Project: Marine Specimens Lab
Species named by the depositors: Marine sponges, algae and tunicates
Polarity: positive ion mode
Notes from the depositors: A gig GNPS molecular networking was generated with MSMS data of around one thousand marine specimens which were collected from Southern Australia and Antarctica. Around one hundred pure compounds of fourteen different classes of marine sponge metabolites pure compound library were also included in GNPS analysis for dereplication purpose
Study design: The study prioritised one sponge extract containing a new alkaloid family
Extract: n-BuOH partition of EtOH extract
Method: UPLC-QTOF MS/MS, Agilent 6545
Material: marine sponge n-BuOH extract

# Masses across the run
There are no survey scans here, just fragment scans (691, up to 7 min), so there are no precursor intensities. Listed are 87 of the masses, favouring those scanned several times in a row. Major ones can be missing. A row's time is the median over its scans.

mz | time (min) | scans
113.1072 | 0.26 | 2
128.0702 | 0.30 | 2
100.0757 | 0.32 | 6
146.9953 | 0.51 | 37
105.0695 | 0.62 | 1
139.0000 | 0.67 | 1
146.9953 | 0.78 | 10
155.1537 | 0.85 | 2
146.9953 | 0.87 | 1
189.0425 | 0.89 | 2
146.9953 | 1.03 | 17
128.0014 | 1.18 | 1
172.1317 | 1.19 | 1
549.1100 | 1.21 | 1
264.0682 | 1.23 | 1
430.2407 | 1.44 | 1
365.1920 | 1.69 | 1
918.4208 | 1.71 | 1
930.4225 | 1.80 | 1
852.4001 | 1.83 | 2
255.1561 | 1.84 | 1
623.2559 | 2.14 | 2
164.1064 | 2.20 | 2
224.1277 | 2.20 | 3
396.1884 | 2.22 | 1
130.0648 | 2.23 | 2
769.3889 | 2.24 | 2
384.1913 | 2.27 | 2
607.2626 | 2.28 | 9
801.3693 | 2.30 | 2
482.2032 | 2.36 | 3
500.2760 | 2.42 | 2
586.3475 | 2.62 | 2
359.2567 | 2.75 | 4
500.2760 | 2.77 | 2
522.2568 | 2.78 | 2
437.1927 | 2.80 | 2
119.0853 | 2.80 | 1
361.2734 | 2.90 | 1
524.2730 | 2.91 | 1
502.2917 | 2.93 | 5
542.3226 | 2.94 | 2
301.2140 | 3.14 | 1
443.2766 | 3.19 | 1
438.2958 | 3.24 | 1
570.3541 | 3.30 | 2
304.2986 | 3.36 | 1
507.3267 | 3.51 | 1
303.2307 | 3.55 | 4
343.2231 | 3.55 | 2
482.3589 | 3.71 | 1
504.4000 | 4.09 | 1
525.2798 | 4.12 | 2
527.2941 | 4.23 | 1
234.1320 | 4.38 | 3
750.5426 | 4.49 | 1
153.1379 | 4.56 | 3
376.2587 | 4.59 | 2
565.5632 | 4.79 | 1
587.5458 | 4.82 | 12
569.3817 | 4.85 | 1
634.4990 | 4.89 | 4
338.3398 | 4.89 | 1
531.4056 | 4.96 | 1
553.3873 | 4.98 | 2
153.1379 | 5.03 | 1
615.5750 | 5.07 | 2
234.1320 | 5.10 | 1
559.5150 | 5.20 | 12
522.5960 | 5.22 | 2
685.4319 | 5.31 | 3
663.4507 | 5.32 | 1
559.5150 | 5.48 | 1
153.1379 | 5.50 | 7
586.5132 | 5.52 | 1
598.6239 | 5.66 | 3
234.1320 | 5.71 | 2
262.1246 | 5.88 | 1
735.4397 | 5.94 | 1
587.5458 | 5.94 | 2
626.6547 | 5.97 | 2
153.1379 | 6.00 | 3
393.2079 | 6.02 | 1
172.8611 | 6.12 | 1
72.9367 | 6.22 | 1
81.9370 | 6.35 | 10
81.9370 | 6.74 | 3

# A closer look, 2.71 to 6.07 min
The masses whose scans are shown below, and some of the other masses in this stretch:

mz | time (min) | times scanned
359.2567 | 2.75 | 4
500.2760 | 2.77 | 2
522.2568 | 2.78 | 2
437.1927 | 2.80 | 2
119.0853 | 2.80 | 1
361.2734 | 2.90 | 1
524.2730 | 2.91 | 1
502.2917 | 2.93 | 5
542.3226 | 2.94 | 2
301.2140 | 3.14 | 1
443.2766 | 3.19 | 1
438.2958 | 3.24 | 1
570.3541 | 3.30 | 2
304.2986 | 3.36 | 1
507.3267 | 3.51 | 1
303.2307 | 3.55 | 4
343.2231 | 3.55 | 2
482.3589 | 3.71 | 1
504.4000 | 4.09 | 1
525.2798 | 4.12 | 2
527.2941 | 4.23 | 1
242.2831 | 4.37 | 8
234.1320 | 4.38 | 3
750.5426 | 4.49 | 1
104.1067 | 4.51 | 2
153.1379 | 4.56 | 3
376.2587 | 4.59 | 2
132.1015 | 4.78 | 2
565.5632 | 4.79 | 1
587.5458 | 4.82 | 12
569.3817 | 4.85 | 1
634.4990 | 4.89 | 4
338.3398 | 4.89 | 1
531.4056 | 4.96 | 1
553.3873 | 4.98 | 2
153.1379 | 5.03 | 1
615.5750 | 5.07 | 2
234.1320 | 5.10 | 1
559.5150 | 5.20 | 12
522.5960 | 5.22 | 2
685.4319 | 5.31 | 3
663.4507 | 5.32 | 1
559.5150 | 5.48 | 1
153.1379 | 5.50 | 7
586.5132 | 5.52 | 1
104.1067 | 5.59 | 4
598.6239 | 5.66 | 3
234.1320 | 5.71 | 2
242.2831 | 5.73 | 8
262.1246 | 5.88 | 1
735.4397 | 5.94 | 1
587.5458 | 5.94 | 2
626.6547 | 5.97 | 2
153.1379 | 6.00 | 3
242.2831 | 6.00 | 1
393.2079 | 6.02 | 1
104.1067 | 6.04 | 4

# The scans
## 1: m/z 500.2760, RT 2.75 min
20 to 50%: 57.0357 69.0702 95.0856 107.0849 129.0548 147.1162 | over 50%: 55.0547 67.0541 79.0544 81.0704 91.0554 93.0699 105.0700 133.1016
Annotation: Fragments with one fitting formula: 133.1016 C10H13+, 105.0700 C8H9+, 95.0856 C7H11+, 93.0699 C7H9+, 81.0704 C6H9+, 79.0544 C6H7+, 69.0702 C5H9+, 67.0541 C5H7+, 55.0547 C4H7+. Ranked ion formulas (unconfirmed): C32H38NO4+, score 0.30.

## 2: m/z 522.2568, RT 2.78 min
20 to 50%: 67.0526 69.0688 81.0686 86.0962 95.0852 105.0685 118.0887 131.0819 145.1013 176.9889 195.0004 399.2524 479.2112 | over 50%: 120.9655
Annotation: Fragments with one fitting formula: 145.1013 C11H13+, 86.0962 C5H12N+, 69.0688 C5H9+.

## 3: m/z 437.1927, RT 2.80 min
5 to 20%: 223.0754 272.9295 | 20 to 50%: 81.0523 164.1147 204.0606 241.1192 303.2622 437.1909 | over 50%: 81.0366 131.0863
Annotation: [M+Na]+ of C24H30O6; best candidate, uncertain: Eplerenone, COC(=O)C1CC2=CC(=O)CCC2(C)C23OC2CC2(C)C(CCC24CCC(=O)O4)C13. A better scan would help confirm this. (p = 0.53).
Assigned peaks:
- 131.0863: C10H11+
- 223.0754: C15H11O2+
- 241.1192: C14H18NaO2+
- 437.1909: C24H30NaO6+ (precursor)
Possible structures for C24H30O6 [M+Na]+ (probability):
- Eplerenone, COC(=O)C1CC2=CC(=O)CCC2(C)C23OC2CC2(C)C(CCC24CCC(=O)O4)C13, p=0.53
- not listed, p=0.47

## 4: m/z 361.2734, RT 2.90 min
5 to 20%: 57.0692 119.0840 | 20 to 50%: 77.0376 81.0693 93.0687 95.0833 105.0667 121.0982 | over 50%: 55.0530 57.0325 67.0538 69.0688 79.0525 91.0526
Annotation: Likely formula C23H36O3 ([M+H]+, ion C23H37O3+). (p = 0.88).
Assigned peaks:
- 55.0530: C4H7+
- 57.0325: C3H5O+
- 57.0692: C4H9+
- 67.0538: C5H7+
- 69.0688: C5H9+
- 77.0376: C6H5+
- 81.0693: C6H9+
- 93.0687: C7H9+
- 119.0840: C9H11+

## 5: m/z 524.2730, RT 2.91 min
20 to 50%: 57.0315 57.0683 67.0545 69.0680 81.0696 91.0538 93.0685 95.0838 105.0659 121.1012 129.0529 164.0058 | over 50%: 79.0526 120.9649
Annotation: Fragments with one fitting formula: 121.1012 C9H13+, 67.0545 C5H7+.

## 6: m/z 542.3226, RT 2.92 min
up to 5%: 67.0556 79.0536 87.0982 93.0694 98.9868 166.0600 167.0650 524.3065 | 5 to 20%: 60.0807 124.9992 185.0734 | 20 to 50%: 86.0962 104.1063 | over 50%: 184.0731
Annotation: Fragments are those of a lysophosphatidylcholine. Mass fits LPC 20:5, C28H48NO7P, as [M+H]+.
Assigned peaks:
- 60.0807: C3H10N+
- 86.0962: C5H12N+
- 104.1063: C5H14NO+
- 124.9992: C2H6O4P+
- 184.0731: C5H15NO4P+

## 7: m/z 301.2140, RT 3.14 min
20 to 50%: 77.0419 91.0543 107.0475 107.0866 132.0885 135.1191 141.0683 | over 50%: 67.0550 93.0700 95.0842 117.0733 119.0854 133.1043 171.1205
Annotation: Composition C20H29O2+; not identified further. Much of the strong signal is not assigned to this ion.

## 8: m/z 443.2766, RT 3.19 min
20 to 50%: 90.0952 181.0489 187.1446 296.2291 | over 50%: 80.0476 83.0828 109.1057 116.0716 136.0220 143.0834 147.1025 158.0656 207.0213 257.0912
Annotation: Fragments with one fitting formula: 116.0716 C5H10NO2+.

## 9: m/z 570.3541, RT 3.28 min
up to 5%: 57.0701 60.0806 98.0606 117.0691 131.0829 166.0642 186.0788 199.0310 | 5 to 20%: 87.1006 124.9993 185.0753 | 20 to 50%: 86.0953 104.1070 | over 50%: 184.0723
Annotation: lysophosphatidylcholine; LPC 22:5; C30H52NO7P; [M+H]+.
Assigned peaks:
- 60.0806: C3H10N+
- 86.0953: C5H12N+
- 104.1070: C5H14NO+
- 124.9993: C2H6O4P+
- 184.0723: C5H15NO4P+

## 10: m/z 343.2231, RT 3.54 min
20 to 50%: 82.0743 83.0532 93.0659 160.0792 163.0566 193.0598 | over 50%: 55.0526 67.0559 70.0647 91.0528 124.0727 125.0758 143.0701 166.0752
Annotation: Fragments with one fitting formula: 70.0647 C4H8N+.

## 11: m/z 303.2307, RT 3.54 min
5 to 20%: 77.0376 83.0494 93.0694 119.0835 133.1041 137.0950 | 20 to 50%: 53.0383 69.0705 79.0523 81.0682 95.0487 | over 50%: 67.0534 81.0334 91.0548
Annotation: Composition C20H31O2+; not identified further. (p = 0.98).
Assigned peaks:
- 53.0383: C4H5+
- 67.0534: C5H7+
- 69.0705: C5H9+
- 77.0376: C6H5+
- 81.0334: C5H5O+
- 83.0494: C5H7O+
- 91.0548: C7H7+
- 93.0694: C7H9+
- 95.0487: C6H7O+
- 137.0950: C9H13O+

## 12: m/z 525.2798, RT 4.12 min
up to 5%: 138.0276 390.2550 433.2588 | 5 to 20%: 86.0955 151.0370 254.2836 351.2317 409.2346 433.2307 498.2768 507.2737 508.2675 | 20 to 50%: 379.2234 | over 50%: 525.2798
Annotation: Losses from the precursor: H2O to 507.2737, C6H10O4 to 379.2234. Fragments with one fitting formula: 86.0955 C5H12N+.

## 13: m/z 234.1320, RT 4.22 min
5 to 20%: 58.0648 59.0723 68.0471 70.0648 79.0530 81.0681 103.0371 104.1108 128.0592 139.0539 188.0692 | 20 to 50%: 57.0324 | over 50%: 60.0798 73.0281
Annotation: Composition C10H20NO5+; not identified further. (p = 1.00).
Assigned peaks:
- 57.0324: C3H5O+
- 58.0648: C3H8N+
- 60.0798: C3H10N+
- 70.0648: C4H8N+
- 73.0281: C3H5O2+
- 79.0530: C6H7+
Possible structures (probability):
- C[N+](C)(C)CCOC(=O)C(O)CCC(=O)O as [M]+ (in silico), p=0.09
- Hydroxypropionylcarnitine, C[N+](C)(C)CC(CC(=O)[O-])OC(=O)CCO as [M+H]+, p=0.06
- not listed, p=0.85

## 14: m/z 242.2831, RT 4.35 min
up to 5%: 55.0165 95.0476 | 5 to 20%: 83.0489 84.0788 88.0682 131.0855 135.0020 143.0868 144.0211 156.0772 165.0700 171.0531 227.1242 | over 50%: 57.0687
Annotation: Composition C16H36N+; not identified further. (p = 0.97). Class: Organonitrogen compounds.
Assigned peaks:
- 57.0687: C4H9+

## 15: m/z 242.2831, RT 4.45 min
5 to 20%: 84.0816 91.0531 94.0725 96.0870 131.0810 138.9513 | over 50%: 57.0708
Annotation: Composition C16H36N+; not identified further. (p = 1.00). Class: Organonitrogen compounds.
Assigned peaks:
- 57.0708: C4H9+

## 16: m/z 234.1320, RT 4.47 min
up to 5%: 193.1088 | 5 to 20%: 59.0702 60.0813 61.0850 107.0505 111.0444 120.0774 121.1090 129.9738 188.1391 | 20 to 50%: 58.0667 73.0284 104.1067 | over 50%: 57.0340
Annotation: Composition C10H20NO5+; not identified further. (p = 1.00).
Assigned peaks:
- 57.0340: C3H5O+
- 60.0813: C3H10N+
- 73.0284: C3H5O2+
- 104.1067: C5H14NO+
- 107.0505: C7H7O+
- 111.0444: C6H7O2+
Possible structures (probability):
- C[N+](C)(C)CCOC(=O)C(O)CCC(=O)O as [M]+ (in silico), p=0.09
- Hydroxypropionylcarnitine, C[N+](C)(C)CC(CC(=O)[O-])OC(=O)CCO as [M+H]+, p=0.06
- not listed, p=0.85

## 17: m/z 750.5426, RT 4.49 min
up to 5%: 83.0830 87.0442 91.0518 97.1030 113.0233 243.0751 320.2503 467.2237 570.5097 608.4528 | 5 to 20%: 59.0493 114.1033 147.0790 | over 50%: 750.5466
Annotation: Fragments with one fitting formula: 113.0233 C5H5O3+, 87.0442 C4H7O2+, 59.0493 C3H7O+.

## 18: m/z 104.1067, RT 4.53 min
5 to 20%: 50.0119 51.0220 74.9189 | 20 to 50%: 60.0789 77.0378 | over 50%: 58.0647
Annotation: Composition C5H14NO+; not identified further. (p = 1.00). Class: Organonitrogen compounds. May be an in-source fragment.
Assigned peaks:
- 58.0647: C3H8N+

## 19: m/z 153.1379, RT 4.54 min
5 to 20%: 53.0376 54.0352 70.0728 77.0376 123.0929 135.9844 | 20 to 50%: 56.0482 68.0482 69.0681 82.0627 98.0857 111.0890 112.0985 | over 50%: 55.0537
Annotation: Composition C9H17N2+; not identified further. (p = 1.00).
Assigned peaks:
- 53.0376: C4H5+
- 54.0352: C3H4N+
- 55.0537: C4H7+
- 56.0482: C3H6N+
- 68.0482: C4H6N+
- 77.0376: C6H5+
- 123.0929: C7H11N2+

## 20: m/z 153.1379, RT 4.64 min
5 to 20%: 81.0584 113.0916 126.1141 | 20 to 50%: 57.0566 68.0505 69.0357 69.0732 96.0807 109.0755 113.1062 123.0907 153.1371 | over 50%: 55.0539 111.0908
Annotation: Composition C9H17N2+; not identified further. (p = 0.99).
Assigned peaks:
- 55.0539: C4H7+
- 68.0505: C4H6N+
- 96.0807: C6H10N+
- 109.0755: C6H9N2+
- 111.0908: C6H11N2+
- 113.1062: C6H13N2+
- 123.0907: C7H11N2+
- 153.1371: C9H17N2+ (precursor)

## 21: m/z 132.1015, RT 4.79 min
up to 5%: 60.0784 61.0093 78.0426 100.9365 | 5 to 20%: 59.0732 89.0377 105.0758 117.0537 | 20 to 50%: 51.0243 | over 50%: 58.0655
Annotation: Composition C6H14NO2+; not identified further. (p = 1.00).
Assigned peaks:
- 51.0243: C4H3+
- 58.0655: C3H8N+
Possible structures (probability):
- Alanine betaine, CC(C(=O)[O-])[N+](C)(C)C as [M+H]+, p=0.31
- (2-methoxy-2-oxoethyl)-trimethylazanium, COC(=O)C[N+](C)(C)C as [M]+, p=0.07
- Beta-alanine betaine, C[N+](C)(C)CCC(=O)[O-] as [M+H]+, p=0.04
- (3-hydroxy-2-oxopropyl)-trimethylazanium, C[N+](C)(C)CC(=O)CO as [M]+, p=0.04
- not listed, p=0.54

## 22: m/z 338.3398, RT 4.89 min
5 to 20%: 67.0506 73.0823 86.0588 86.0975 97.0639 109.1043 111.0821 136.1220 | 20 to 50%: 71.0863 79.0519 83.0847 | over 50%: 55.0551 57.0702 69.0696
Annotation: Likely formula C22H43NO ([M+H]+, ion C22H44NO+). (p = 0.92). Class: Fatty Acyls.
Assigned peaks:
- 55.0551: C4H7+
- 57.0702: C4H9+
- 69.0696: C5H9+
- 71.0863: C5H11+
- 83.0847: C6H11+
- 86.0588: C4H8NO+
- 86.0975: C5H12N+
- 97.0639: C6H9O+

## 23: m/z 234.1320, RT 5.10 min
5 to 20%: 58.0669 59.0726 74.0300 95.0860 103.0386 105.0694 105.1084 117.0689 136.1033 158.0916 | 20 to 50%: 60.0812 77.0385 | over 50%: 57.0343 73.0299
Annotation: Composition C10H20NO5+; not identified further. (p = 1.00).
Assigned peaks:
- 57.0343: C3H5O+
- 60.0812: C3H10N+
- 77.0385: C6H5+
- 95.0860: C7H11+
- 103.0386: C4H7O3+
- 105.0694: C8H9+
- 117.0689: C9H9+
Possible structures (probability):
- C[N+](C)(C)CCOC(=O)C(O)CCC(=O)O as [M]+ (in silico), p=0.09
- Hydroxypropionylcarnitine, C[N+](C)(C)CC(CC(=O)[O-])OC(=O)CCO as [M+H]+, p=0.06
- not listed, p=0.85

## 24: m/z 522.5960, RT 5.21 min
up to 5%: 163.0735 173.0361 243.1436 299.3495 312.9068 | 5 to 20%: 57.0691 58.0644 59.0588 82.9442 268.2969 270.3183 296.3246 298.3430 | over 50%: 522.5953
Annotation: Best ion formula, uncertain: C36H76N+.

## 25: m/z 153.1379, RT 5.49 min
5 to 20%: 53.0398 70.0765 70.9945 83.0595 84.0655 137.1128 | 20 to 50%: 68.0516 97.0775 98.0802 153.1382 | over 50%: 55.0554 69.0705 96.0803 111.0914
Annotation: [M+H]+ of C9H16N2. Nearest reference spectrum 1,8-Diazabicyclo[5.4.0]undec-7-ene, C1CCC2=NCCCN2CC1; the fit is partial, so an isomer is as likely.
Assigned peaks:
- 55.0554: C4H7+
- 69.0705: C5H9+
- 83.0595: C4H7N2+
- 96.0803: C6H10N+
- 111.0914: C6H11N2+
- 153.1382: C9H17N2+ (precursor)

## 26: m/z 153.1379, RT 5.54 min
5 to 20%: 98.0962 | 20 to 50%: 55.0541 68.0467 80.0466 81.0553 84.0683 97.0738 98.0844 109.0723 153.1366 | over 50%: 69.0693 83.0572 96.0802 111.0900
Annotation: Composition C9H17N2+; not identified further. (p = 1.00).
Assigned peaks:
- 55.0541: C4H7+
- 69.0693: C5H9+
- 96.0802: C6H10N+
- 98.0962: C6H12N+

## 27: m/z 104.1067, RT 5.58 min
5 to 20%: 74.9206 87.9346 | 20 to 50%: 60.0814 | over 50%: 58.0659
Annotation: Composition C5H14NO+; not identified further. (p = 1.00). Class: Organonitrogen compounds.
Assigned peaks:
- 58.0659: C3H8N+
- 60.0814: C3H10N+

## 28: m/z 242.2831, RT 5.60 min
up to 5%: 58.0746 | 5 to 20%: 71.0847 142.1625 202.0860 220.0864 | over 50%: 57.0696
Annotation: Composition C16H36N+; not identified further. (p = 1.00). Class: Organonitrogen compounds.
Assigned peaks:
- 57.0696: C4H9+
- 71.0847: C5H11+

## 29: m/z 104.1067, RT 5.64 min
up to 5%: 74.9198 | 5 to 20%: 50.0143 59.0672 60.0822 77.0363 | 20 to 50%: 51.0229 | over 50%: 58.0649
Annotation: Composition C5H14NO+; not identified further. (p = 1.00).
Assigned peaks:
- 58.0649: C3H8N+

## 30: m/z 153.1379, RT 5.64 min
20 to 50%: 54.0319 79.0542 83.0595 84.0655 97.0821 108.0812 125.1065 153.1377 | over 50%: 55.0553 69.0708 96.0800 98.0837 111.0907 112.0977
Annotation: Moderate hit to 1,8-Diazabicyclo[5.4.0]undec-7-ene, C1CCC2=NCCCN2CC1; C9H16N2 as [M+H]+. The formula is firmer than the structure. (Organoheterocyclic compounds > Azepanes).
Assigned peaks:
- 55.0553: C4H7+
- 69.0708: C5H9+
- 79.0542: C6H7+
- 83.0595: C4H7N2+
- 96.0800: C6H10N+
- 111.0907: C6H11N2+
- 125.1065: C7H13N2+
- 153.1377: C9H17N2+ (precursor)

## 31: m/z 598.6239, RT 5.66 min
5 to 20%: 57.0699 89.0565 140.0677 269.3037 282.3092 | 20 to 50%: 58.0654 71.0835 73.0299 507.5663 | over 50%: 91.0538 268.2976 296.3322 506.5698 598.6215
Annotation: Fragments with one fitting formula: 58.0654 C3H8N+, 57.0699 C4H9+. Ranked ion formulas (unconfirmed): C42H80N+, score 0.40.

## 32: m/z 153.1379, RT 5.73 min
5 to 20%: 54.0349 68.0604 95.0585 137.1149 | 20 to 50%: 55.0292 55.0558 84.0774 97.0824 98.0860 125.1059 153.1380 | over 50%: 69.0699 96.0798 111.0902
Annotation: Composition C9H17N2+; not identified further. (p = 1.00).
Assigned peaks:
- 54.0349: C3H4N+
- 55.0292: C2H3N2+
- 69.0699: C5H9+
- 96.0798: C6H10N+
- 111.0902: C6H11N2+
- 125.1059: C7H13N2+
- 153.1380: C9H17N2+ (precursor)

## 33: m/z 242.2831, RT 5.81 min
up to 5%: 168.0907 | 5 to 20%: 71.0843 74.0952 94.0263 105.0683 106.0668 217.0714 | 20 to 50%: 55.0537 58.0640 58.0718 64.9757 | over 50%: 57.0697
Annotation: Composition C16H36N+; not identified further. (p = 1.00).
Assigned peaks:
- 55.0537: C4H7+
- 57.0697: C4H9+
- 58.0640: C3H8N+
- 71.0843: C5H11+
- 74.0952: C4H12N+

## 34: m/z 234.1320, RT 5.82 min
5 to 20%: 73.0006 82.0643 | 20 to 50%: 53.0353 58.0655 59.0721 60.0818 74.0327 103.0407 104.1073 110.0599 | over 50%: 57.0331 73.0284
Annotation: Composition C10H20NO5+; not identified further. (p = 1.00).
Assigned peaks:
- 57.0331: C3H5O+
- 58.0655: C3H8N+
- 60.0818: C3H10N+
- 73.0284: C3H5O2+
- 82.0643: C5H8N+
- 104.1073: C5H14NO+
- 110.0599: C6H8NO+
Possible structures (probability):
- C[N+](C)(C)CCOC(=O)C(O)CCC(=O)O as [M]+ (in silico), p=0.09
- Hydroxypropionylcarnitine, C[N+](C)(C)CC(CC(=O)[O-])OC(=O)CCO as [M+H]+, p=0.06
- not listed, p=0.85

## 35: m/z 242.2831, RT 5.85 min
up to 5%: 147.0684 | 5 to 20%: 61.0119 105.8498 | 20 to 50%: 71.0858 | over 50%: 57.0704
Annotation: Composition C16H36N+; not identified further. (p = 1.00). Class: Organonitrogen compounds.
Assigned peaks:
- 57.0704: C4H9+
- 71.0858: C5H11+

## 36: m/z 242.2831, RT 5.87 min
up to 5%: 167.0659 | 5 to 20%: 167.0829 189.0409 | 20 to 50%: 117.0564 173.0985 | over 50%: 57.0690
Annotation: Composition C16H36N+; not identified further. (p = 1.00). Class: Organonitrogen compounds.
Assigned peaks:
- 57.0690: C4H9+

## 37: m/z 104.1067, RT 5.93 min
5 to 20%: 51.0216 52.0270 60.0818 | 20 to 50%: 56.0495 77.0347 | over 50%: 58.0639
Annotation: Composition C5H14NO+; not identified further. (p = 1.00). Class: Organonitrogen compounds.
Assigned peaks:
- 56.0495: C3H6N+
- 58.0639: C3H8N+
- 60.0818: C3H10N+

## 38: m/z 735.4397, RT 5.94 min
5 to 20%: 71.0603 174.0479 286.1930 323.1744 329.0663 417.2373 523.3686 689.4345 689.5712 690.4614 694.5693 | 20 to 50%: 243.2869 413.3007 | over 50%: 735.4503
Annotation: Losses from the precursor: CH2O2 to 689.4345. Fragments with one fitting formula: 71.0603 C3H7N2+.

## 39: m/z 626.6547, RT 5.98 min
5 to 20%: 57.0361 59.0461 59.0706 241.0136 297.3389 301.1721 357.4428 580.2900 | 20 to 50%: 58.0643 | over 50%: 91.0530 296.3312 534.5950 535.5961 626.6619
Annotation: [M]+ of C44H84N; a weak lead is benzyl-methyl-dioctadecylazanium, CCCCCCCCCCCCCCCCCC[N+](C)(CCCCCCCCCCCCCCCCCC)Cc1ccccc1 or something close to it. (p = 0.61). Class: Benzene and substituted derivatives. A better scan would help confirm this.
Assigned peaks:
- 58.0643: C3H8N+
- 91.0530: C7H7+
- 296.3312: C20H42N+
- 534.5950: C37H76N+
- 626.6619: C44H84N+ (precursor)

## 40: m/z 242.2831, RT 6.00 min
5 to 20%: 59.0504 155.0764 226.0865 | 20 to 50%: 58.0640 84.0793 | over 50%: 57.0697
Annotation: Composition C16H36N+; not identified further. (p = 1.00). Class: Organonitrogen compounds.
Assigned peaks:
- 57.0697: C4H9+
- 58.0640: C3H8N+

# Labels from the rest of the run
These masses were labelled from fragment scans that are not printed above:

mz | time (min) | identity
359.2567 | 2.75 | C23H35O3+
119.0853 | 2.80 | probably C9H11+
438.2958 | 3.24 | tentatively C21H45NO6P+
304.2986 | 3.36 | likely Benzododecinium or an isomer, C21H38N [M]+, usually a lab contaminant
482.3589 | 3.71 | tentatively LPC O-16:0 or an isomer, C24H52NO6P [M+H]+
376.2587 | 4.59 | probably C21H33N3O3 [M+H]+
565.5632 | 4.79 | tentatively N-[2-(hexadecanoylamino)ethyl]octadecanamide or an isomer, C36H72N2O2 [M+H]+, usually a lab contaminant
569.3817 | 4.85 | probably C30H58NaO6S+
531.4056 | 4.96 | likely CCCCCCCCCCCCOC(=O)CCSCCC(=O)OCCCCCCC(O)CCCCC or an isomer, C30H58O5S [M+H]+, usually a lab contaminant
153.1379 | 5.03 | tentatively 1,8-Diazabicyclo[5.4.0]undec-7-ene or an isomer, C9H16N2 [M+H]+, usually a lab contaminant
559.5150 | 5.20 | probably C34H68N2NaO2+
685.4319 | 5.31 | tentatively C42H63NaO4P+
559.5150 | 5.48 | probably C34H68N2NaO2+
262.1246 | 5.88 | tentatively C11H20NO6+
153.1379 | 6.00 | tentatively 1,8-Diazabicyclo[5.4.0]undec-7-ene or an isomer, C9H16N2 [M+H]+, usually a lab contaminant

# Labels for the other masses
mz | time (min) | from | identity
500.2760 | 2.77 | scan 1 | unknown
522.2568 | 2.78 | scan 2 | unknown
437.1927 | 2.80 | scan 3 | tentatively Eplerenone, C24H30O6 [M+Na]+
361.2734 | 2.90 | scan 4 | probably C23H36O3 [M+H]+
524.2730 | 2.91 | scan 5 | unknown
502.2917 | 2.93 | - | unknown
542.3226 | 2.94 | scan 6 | LPC 20:5, C28H48NO7P [M+H]+
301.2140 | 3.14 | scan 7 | probably C20H29O2+ (the spectrum may be mixed)
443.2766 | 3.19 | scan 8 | unknown
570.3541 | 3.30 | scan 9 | LPC 22:5, C30H52NO7P [M+H]+
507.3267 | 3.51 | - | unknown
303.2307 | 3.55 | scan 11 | C20H31O2+
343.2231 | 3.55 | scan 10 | unknown
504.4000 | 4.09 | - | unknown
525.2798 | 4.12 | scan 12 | unknown
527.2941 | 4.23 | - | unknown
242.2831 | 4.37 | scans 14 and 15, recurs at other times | C16H36N+ (perhaps background, or a peak's tail)
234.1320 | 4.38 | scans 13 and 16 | C10H20NO5+
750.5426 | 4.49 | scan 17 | unknown
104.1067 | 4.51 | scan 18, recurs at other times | C5H14NO+ (perhaps background, or a peak's tail)
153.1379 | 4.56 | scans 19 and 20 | C9H17N2+
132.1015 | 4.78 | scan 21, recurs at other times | C6H14NO2+ (perhaps background, or a peak's tail)
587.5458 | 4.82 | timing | probably [M+Na]+ of the molecule that gives 565.5632 (tentatively N-[2-(hexadecanoylamino)ethyl]octadecanamide or an isomer), usually a lab contaminant
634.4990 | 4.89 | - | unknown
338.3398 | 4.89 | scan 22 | probably C22H43NO [M+H]+
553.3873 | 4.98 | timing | probably [M+Na]+ of the molecule that gives 531.4056 (likely CCCCCCCCCCCCOC(=O)CCSCCC(=O)OCCCCCCC(O)CCCCC or an isomer), usually a lab contaminant
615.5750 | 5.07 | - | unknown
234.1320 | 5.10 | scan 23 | C10H20NO5+
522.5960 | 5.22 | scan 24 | tentatively C36H76N+
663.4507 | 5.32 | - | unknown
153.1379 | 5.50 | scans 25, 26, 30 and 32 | tentatively 1,8-Diazabicyclo[5.4.0]undec-7-ene or an isomer, C9H16N2 [M+H]+, usually a lab contaminant
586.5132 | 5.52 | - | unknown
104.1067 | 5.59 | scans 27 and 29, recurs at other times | C5H14NO+ (perhaps background, or a peak's tail)
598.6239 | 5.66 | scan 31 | unknown
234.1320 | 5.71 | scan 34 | C10H20NO5+
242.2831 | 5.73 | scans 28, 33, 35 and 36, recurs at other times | C16H36N+ (perhaps background, or a peak's tail)
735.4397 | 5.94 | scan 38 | unknown
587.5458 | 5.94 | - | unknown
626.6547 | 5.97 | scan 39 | tentatively benzyl-methyl-dioctadecylazanium or an isomer, C44H84N [M]+, usually a lab contaminant
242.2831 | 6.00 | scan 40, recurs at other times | C16H36N+ (perhaps background, or a peak's tail)
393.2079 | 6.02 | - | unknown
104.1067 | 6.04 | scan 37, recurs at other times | C5H14NO+ (perhaps background, or a peak's tail)

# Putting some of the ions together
- At 4.79 min, 2 masses probably come from one molecule, tentatively N-[2-(hexadecanoylamino)ethyl]octadecanamide or an isomer (C36H72N2O2), usually a lab contaminant: 565.5632 [M+H]+ and 587.5458 [M+Na]+.
- At 4.96 min, 2 masses probably come from one molecule, likely CCCCCCCCCCCCOC(=O)CCSCCC(=O)OCCCCCCC(O)CCCCC or an isomer (C30H58O5S), usually a lab contaminant: 531.4056 [M+H]+ and 553.3873 [M+Na]+.